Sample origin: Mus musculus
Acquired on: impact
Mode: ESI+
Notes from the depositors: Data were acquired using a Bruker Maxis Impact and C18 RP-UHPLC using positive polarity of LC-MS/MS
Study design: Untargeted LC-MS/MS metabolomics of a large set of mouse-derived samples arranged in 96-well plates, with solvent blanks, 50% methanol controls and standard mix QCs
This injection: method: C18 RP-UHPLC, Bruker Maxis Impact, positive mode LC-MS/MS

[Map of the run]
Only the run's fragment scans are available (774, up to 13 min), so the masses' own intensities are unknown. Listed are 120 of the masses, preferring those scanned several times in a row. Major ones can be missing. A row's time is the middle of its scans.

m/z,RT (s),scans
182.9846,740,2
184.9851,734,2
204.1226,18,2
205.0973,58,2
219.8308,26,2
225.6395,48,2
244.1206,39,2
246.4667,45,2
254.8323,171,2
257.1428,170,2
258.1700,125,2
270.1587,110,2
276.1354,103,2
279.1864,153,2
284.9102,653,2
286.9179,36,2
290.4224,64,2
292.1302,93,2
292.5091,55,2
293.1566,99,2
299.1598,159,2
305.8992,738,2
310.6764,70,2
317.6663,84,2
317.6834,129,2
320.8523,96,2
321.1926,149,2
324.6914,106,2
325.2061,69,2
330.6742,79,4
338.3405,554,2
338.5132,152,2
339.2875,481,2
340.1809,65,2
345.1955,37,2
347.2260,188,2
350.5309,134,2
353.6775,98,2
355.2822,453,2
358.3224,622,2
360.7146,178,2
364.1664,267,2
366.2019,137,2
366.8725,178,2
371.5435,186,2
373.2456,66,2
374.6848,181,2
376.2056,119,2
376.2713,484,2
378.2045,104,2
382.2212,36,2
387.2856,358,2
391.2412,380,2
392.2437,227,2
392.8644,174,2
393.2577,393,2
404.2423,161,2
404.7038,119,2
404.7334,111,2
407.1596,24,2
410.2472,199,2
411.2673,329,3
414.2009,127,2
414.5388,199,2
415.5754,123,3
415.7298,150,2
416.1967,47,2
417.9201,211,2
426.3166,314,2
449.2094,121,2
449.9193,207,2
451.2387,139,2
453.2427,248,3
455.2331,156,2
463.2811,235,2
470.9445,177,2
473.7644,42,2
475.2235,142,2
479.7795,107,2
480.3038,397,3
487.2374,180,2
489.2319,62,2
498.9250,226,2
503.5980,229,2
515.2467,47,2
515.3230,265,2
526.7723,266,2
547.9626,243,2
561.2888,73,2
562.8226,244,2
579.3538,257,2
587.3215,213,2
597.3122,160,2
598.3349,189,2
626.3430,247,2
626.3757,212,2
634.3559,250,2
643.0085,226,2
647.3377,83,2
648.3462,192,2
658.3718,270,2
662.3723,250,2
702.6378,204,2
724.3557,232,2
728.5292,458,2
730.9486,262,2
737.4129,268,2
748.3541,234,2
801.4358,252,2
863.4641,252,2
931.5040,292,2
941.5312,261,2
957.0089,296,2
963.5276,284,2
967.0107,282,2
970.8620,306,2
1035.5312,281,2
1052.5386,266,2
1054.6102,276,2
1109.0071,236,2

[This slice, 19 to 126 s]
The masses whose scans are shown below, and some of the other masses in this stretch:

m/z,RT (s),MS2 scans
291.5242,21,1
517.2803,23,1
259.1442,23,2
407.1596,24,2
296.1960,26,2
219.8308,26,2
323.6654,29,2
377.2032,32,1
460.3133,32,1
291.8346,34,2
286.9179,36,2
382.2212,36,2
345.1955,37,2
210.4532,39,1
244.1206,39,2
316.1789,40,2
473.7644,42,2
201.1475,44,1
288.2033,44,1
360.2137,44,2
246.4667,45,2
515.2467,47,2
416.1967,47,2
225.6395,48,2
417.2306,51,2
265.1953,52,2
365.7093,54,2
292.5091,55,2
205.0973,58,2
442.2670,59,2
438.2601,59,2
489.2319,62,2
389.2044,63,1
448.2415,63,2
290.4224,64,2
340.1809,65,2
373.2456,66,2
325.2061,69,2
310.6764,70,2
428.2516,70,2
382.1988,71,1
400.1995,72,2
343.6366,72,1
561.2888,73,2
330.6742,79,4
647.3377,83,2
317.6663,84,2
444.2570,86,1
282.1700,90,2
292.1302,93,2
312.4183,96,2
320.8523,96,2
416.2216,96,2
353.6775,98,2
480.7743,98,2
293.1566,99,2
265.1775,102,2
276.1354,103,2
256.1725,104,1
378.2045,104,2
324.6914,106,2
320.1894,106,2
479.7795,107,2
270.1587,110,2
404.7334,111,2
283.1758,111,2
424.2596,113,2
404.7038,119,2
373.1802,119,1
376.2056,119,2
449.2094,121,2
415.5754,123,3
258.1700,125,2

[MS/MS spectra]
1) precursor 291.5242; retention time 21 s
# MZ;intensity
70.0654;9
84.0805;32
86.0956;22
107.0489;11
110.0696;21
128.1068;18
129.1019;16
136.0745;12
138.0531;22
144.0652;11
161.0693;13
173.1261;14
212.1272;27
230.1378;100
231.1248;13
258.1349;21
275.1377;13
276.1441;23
Fragments with one fitting formula: 86.0956 C5H12N+, 84.0805 C5H10N+, 70.0654 C4H8N+. Commonly read as 86.0956 (leucine or isoleucine immonium), 84.0805 (lysine or pipecolate immonium), though other structures fit.

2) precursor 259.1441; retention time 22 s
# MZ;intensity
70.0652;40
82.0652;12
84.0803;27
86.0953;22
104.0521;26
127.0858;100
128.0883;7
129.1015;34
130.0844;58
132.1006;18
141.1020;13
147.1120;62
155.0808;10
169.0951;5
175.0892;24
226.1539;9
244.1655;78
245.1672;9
Fragments with one fitting formula: 86.0953 C5H12N+, 84.0803 C5H10N+, 82.0652 C5H8N+, 70.0652 C4H8N+. Commonly read as 86.0953 (leucine or isoleucine immonium), 84.0803 (lysine or pipecolate immonium), 70.0652 (proline immonium), though other structures fit.

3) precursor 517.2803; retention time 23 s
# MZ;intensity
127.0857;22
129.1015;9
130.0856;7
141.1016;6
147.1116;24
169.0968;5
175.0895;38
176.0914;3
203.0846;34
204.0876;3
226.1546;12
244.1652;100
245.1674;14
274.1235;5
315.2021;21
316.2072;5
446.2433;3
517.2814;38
C22H41N6O6S+; most likely C22H40N6O6S as [M+H]+. No structure assigned. (p = 0.98). Likely class: Polypeptides.
Structure candidates for C22H40N6O6S [M+H]+, most likely first: 0.19 CSCCC(NC(=O)C(C)N)C(=O)NC(C)C(=O)N1CCCC1C(=O)NC(CCCCN)C(=O)O (in silico) | 0.81 other
Fragment ions: 175.0895: C7H15N2OS+ | 169.0968: C8H13N2O2+ | 147.1116: C6H15N2O2+ | 141.1016: C7H13N2O+ | 130.0856: C6H12NO2+ | 127.0857: C6H11N2O+

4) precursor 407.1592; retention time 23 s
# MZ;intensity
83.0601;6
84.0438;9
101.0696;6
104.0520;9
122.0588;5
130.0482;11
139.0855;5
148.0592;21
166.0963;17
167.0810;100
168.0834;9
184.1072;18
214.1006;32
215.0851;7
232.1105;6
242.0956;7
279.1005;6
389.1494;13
C15H27N4O7S+; most likely C15H26N4O7S as [M+H]+. No structure assigned. (p = 0.99).
Structure candidates for C15H26N4O7S [M+H]+, most likely first: 0.47 Gln-Met-Glu, CSCCC(NC(=O)C(N)CCC(N)=O)C(=O)NC(CCC(=O)O)C(=O)O | 0.53 other
Fragment ions: 389.1494: C15H25N4O6S+ loss of H2O | 184.1072: C8H14N3O2+ | 167.0810: C8H11N2O2+ | 166.0963: C8H12N3O+ | 148.0592: C5H10NO4+ | 139.0855: C7H11N2O+ | 130.0482: C5H8NO3+ | 122.0588: C7H8NO+ | 104.0520: C4H10NS+ | 101.0696: C4H9N2O+ | 84.0438: C4H6NO+ | 83.0601: C4H7N2+

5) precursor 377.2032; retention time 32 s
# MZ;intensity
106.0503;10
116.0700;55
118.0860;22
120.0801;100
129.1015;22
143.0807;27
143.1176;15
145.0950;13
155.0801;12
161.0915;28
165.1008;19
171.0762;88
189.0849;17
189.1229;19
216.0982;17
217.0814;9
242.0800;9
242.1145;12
C15H29N4O7+; most likely C15H28N4O7 as [M+H]+. No structure assigned. This scan alone may not settle the call. (p = 0.90).
Structure candidates for C15H28N4O7 [M+H]+, most likely first: 0.16 CC(NC(=O)C(NC(=O)C(N)CO)C(C)O)C(=O)NC(C(=O)O)C(C)C (in silico) | 0.84 other
Fragment ions: 189.1229: C8H17N2O3+ | 189.0849: C7H13N2O4+ | 171.0762: C7H11N2O3+ | 165.1008: C9H13N2O+ | 161.0915: C6H13N2O3+ | 155.0801: C7H11N2O2+ | 145.0950: C6H13N2O2+ | 143.1176: C7H15N2O+ | 143.0807: C6H11N2O2+ | 118.0860: C5H12NO2+ | 116.0700: C5H10NO2+ | 106.0503: C3H8NO3+

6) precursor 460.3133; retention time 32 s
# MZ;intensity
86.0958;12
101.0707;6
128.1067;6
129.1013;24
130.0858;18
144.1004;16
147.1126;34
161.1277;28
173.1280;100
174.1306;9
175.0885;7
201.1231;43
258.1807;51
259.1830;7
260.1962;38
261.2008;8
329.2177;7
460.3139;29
C21H42N5O6+; most likely C21H41N5O6 as [M+H]+. No structure assigned. (p = 0.96). Likely class: Polypeptides.
Structure candidates for C21H41N5O6 [M+H]+, most likely first: 0.07 CC(C)CC(NC(=O)C(NC(=O)C(N)C(C)O)C(C)C)C(=O)NC(CCCCN)C(=O)O (in silico) | 0.03 CCC(C)C(NC(=O)C(NC(=O)C(N)C(C)O)C(C)C)C(=O)NC(CCCCN)C(=O)O (in silico) | 0.90 other
Fragment ions: 260.1962: C12H26N3O3+ | 258.1807: C12H24N3O3+ | 173.1280: C8H17N2O2+ | 161.1277: C7H17N2O2+ | 147.1126: C6H15N2O2+ | 144.1004: C7H14NO2+ | 130.0858: C6H12NO2+ | 128.1067: C7H14NO+ | 101.0707: C4H9N2O+ | 86.0958: C5H12N+

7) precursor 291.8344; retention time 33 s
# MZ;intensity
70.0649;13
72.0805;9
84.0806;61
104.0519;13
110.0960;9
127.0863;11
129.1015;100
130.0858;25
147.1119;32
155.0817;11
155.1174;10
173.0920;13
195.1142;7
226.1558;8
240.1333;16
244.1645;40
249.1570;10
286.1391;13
Fragments with one fitting formula: 84.0806 C5H10N+, 72.0805 C4H10N+, 70.0649 C4H8N+. Commonly read as 84.0806 (lysine or pipecolate immonium), though other structures fit.

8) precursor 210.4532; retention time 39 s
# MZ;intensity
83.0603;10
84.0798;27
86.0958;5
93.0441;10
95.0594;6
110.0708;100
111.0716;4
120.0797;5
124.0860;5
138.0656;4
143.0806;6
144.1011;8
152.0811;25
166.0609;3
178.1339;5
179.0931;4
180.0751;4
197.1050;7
No annotation.

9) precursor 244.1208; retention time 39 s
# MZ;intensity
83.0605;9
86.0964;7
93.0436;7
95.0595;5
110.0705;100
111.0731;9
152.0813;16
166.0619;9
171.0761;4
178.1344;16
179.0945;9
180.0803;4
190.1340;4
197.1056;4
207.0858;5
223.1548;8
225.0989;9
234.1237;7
Fragments with one fitting formula: 86.0964 C5H12N+, 83.0605 C4H7N2+.

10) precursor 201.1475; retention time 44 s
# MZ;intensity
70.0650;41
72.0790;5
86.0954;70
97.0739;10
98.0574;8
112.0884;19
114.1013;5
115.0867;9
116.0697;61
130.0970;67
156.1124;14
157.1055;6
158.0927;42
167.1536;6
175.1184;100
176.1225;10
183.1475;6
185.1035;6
Unassigned.

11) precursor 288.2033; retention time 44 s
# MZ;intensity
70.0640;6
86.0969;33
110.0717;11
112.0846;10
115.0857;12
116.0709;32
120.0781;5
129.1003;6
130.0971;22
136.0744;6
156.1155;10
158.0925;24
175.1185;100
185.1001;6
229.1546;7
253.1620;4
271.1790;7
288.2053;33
[M+H]+ of C12H25N5O3. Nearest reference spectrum isoleucylarginine, CCC(C)C(N)C(=O)NC(CCCN=C(N)N)C(=O)O; the fit is partial, so an isomer is as likely. Compound class: Carboxylic acids and derivatives.
Fragment ions: 253.1620: C12H21N4O2+ loss of H2O + NH3 | 229.1546: C11H21N2O3+ loss of CH5N3 | 185.1001: C7H13N4O2+ | 130.0971: C5H12N3O+ | 116.0709: C5H10NO2+ | 115.0857: C5H11N2O+ | 112.0846: C5H10N3+ | 86.0969: C5H12N+ | 70.0640: C4H8N+

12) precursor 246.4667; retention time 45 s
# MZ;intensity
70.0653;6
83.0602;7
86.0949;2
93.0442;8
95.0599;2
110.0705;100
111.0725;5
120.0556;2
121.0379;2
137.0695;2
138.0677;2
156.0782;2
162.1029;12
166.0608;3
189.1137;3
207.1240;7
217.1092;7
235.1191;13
Unassigned.

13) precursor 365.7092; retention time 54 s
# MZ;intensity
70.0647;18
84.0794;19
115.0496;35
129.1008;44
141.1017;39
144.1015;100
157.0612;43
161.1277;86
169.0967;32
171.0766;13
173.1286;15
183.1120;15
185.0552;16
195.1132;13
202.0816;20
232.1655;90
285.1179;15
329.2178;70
Fragments with one fitting formula: 84.0794 C5H10N+, 70.0647 C4H8N+. Commonly read as 84.0794 (lysine or pipecolate immonium), 70.0647 (proline immonium), though other structures fit.

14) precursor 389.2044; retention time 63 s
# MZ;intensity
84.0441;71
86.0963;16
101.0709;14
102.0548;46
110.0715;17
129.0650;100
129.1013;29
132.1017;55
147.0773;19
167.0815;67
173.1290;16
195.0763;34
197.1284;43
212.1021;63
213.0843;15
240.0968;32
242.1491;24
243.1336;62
Tentatively Glu-Gln-Leu, CC(C)CC(NC(=O)C(CCC(N)=O)NC(=O)C(N)CCC(=O)O)C(=O)O or a related isomer (C16H28N4O7, [M+H]+). (p = 0.51).
Structure candidates for C16H28N4O7 [M+H]+, most likely first: 0.24 Glu-Gln-Leu, CC(C)CC(NC(=O)C(CCC(N)=O)NC(=O)C(N)CCC(=O)O)C(=O)O | 0.06 Glu-Gln-Ile, CCC(C)C(NC(=O)C(CCC(N)=O)NC(=O)C(N)CCC(=O)O)C(=O)O | 0.03 Gln-Glu-Leu, CC(C)CC(NC(=O)C(CCC(=O)O)NC(=O)C(N)CCC(N)=O)C(=O)O | 0.67 other
Fragment ions: 242.1491: C11H20N3O3+ | 213.0843: C9H13N2O4+ | 212.1021: C9H14N3O3+ | 173.1290: C13H17+ | 167.0815: C8H11N2O2+ | 132.1017: C6H14NO2+ | 129.0650: C5H9N2O2+ | 102.0548: C4H8NO2+ | 101.0709: C4H9N2O+ | 86.0963: C5H12N+ | 84.0441: C4H6NO+

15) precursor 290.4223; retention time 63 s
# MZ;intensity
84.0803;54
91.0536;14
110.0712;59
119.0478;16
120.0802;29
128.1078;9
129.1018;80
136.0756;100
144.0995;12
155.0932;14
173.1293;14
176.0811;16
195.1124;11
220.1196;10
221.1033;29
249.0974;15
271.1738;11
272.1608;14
Fragments with one fitting formula: 84.0803 C5H10N+. Commonly read as 84.0803 (lysine or pipecolate immonium), though other structures fit.

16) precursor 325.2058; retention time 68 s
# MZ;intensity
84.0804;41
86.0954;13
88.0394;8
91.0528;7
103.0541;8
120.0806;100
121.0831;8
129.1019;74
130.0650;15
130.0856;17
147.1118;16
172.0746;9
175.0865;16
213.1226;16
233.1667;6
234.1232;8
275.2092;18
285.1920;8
Fragments with one fitting formula: 88.0394 C3H6NO2+, 86.0954 C5H12N+, 84.0804 C5H10N+. Commonly read as 84.0804 (lysine or pipecolate immonium), though other structures fit.

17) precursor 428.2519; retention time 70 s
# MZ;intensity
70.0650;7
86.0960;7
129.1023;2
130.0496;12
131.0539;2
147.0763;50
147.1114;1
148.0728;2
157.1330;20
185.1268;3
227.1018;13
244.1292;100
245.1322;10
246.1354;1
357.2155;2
C19H34N5O6+; most likely C19H33N5O6 as [M+H]+. No structure assigned. (p = 0.98). Likely class: Polypeptides.
Structure candidates for C19H33N5O6 [M+H]+, most likely first: 0.10 CCC(C)C(NC(=O)C(C)N)C(=O)N1CCCC1C(=O)NC(CCC(N)=O)C(=O)O (in silico) | 0.07 CC(C)CC(NC(=O)C(C)N)C(=O)N1CCCC1C(=O)NC(CCC(N)=O)C(=O)O (in silico) | 0.83 other
Fragment ions: 244.1292: C10H18N3O4+ | 157.1330: C8H17N2O+ | 147.0763: C5H11N2O3+ | 130.0496: C5H8NO3+ | 86.0960: C5H12N+ | 70.0650: C4H8N+

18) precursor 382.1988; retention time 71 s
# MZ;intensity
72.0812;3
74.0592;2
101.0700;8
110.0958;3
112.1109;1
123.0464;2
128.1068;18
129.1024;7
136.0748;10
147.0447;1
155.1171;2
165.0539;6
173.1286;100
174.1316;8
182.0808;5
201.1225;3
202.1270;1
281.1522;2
C18H28N3O6+; most likely C18H27N3O6 as [M+H]+. No structure assigned. (p = 0.99).
Structure candidates for C18H27N3O6 [M+H]+, most likely first: 0.50 Thr-Val-Tyr, CC(C)C(NC(=O)C(N)C(C)O)C(=O)NC(Cc1ccc(O)cc1)C(=O)O | 0.50 other
Fragment ions: 182.0808: C9H12NO3+ | 173.1286: C8H17N2O2+ | 165.0539: C9H9O3+ | 136.0748: C8H10NO+ | 128.1068: C7H14NO+ | 101.0700: C4H9N2O+

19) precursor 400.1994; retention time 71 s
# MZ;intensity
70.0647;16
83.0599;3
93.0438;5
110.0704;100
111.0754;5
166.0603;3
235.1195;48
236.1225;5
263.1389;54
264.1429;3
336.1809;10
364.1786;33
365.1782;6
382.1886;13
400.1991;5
[M+H]+ of C20H25N5O4; probably NC(Cc1cnc[nH]1)C(=O)N1CCCC1C(=O)NC(Cc1ccccc1)C(=O)O or a near isomer. (p = 0.77). Likely class: Polypeptides.
Fragment ions: 336.1809: C19H22N5O+ loss of CH2O2 + H2O | 235.1195: C16H15N2+ | 110.0704: C5H8N3+ | 93.0438: C5H5N2+ | 70.0647: C4H8N+

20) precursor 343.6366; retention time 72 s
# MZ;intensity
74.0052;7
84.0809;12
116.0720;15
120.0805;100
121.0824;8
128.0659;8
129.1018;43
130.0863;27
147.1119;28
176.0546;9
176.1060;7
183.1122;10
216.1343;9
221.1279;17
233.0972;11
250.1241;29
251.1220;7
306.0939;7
Fragments with one fitting formula: 84.0809 C5H10N+.

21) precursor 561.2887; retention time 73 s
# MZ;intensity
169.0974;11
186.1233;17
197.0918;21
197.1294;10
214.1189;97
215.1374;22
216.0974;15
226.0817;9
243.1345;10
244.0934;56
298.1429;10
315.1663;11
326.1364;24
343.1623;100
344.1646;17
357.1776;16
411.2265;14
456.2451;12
C23H41N6O10+; most likely C23H40N6O10 as [M+H]+. No structure assigned. (p = 1.00). Likely class: Carboxylic acids and derivatives.
Structure candidates for C23H40N6O10 [M+H]+, most likely first: 0.15 CCC(C)C(NC(=O)C(CCC(=O)O)NC(=O)C(CC(N)=O)NC(=O)C(N)C(C)C)C(=O)NC(CO)C(=O)O (in silico) | 0.85 other
Fragment ions: 357.1776: C20H25N2O4+ | 315.1663: C13H23N4O5+ | 298.1429: C18H20NO3+ | 244.0934: C14H14NO3+ | 215.1374: C10H19N2O3+ | 197.1294: C15H17+ | 169.0974: C8H13N2O2+

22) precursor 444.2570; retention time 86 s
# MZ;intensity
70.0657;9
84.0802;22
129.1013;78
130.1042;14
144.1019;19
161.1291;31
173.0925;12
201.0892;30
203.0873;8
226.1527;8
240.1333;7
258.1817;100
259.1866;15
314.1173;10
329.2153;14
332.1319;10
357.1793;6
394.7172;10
Fragments with one fitting formula: 84.0802 C5H10N+, 70.0657 C4H8N+. Commonly read as 84.0802 (lysine or pipecolate immonium), though other structures fit.

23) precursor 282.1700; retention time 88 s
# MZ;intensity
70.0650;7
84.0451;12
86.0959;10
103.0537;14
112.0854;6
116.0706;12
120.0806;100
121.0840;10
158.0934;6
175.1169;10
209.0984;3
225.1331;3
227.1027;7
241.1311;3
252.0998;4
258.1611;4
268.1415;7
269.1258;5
Fragments with one fitting formula: 116.0706 C5H10NO2+, 86.0959 C5H12N+, 84.0451 C4H6NO+, 70.0650 C4H8N+. Tentative formulas, best first: C15H24NO4+, score 0.31.

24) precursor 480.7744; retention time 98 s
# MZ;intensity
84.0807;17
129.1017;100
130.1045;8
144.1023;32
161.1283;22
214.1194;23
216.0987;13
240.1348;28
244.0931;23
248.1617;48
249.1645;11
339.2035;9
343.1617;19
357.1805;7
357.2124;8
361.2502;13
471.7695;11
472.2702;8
Fragments with one fitting formula: 144.1023 C7H14NO2+, 84.0807 C5H10N+. Commonly read as 84.0807 (lysine or pipecolate immonium), though other structures fit.

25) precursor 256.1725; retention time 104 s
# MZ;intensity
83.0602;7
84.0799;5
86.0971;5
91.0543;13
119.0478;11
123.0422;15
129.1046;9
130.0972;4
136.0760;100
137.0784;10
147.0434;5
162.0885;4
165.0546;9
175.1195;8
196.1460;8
Fragments with one fitting formula: 86.0971 C5H12N+, 84.0799 C5H10N+. Tentative formulas, best first: C14H26NOS+, score 0.09.

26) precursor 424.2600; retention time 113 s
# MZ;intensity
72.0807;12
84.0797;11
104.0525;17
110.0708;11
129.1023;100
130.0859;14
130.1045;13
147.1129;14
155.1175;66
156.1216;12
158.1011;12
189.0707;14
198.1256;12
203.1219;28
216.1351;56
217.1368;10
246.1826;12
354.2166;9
Fragments with one fitting formula: 84.0797 C5H10N+, 72.0807 C4H10N+.

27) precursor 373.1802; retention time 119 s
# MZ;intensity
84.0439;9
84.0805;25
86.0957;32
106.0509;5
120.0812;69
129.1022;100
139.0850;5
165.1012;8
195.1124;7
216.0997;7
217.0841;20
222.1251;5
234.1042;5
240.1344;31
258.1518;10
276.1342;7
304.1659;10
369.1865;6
Fragments with one fitting formula: 86.0957 C5H12N+, 84.0805 C5H10N+. Commonly read as 86.0957 (leucine or isoleucine immonium), 84.0805 (lysine or pipecolate immonium), though other structures fit.

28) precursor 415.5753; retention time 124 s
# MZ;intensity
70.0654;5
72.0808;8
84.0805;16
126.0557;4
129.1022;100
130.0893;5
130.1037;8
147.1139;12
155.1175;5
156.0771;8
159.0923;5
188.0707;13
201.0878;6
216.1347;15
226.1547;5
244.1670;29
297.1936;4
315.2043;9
Fragments with one fitting formula: 84.0805 C5H10N+, 72.0808 C4H10N+. Commonly read as 84.0805 (lysine or pipecolate immonium), though other structures fit.

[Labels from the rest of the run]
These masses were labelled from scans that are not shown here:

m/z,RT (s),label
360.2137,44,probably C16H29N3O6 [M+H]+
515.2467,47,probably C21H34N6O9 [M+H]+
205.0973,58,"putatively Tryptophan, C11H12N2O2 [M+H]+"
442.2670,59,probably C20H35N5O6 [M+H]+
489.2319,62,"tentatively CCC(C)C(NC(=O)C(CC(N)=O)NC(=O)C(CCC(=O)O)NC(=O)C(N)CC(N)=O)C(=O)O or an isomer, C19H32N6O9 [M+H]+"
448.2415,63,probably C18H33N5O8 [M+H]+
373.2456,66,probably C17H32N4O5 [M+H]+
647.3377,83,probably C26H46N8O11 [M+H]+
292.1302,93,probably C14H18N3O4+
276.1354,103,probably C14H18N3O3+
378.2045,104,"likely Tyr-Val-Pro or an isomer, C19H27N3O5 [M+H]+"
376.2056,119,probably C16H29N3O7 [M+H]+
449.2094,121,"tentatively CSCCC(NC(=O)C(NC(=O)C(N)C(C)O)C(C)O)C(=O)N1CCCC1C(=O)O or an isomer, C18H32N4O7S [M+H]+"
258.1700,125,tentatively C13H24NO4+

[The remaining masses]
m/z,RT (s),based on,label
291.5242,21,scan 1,not assigned
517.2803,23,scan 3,probably C22H40N6O6S [M+H]+
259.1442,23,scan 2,not assigned
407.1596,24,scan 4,probably C15H26N4O7S [M+H]+
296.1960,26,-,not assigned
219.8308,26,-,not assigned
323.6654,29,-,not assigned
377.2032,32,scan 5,probably C15H28N4O7 [M+H]+
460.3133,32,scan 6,probably C21H41N5O6 [M+H]+
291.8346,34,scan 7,not assigned
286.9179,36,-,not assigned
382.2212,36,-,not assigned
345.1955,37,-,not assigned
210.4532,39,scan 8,not assigned
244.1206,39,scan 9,not assigned
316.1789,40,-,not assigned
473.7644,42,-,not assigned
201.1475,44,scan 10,not assigned
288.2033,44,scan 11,"tentatively isoleucylarginine or an isomer, C12H25N5O3 [M+H]+"
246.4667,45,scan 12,not assigned
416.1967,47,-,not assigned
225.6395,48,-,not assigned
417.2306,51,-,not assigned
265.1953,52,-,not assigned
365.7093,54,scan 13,not assigned
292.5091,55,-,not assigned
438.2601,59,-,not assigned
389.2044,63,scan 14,"tentatively Glu-Gln-Leu or an isomer, C16H28N4O7 [M+H]+"
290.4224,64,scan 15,not assigned
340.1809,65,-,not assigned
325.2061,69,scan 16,not assigned
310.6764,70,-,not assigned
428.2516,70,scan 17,probably C19H33N5O6 [M+H]+
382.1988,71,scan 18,probably C18H27N3O6 [M+H]+
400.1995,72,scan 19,"likely NC(Cc1cnc[nH]1)C(=O)N1CCCC1C(=O)NC(Cc1ccccc1)C(=O)O or an isomer, C20H25N5O4 [M+H]+"
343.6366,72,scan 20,not assigned
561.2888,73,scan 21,probably C23H40N6O10 [M+H]+
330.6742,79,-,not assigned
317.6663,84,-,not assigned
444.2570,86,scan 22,not assigned
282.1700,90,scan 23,not assigned
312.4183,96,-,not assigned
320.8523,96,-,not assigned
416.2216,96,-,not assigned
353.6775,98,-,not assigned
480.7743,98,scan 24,not assigned
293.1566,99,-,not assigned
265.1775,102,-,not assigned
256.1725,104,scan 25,not assigned
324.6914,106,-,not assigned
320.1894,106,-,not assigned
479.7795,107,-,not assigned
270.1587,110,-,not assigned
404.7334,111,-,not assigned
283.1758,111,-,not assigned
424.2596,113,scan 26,not assigned
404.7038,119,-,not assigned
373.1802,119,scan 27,not assigned
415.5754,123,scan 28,not assigned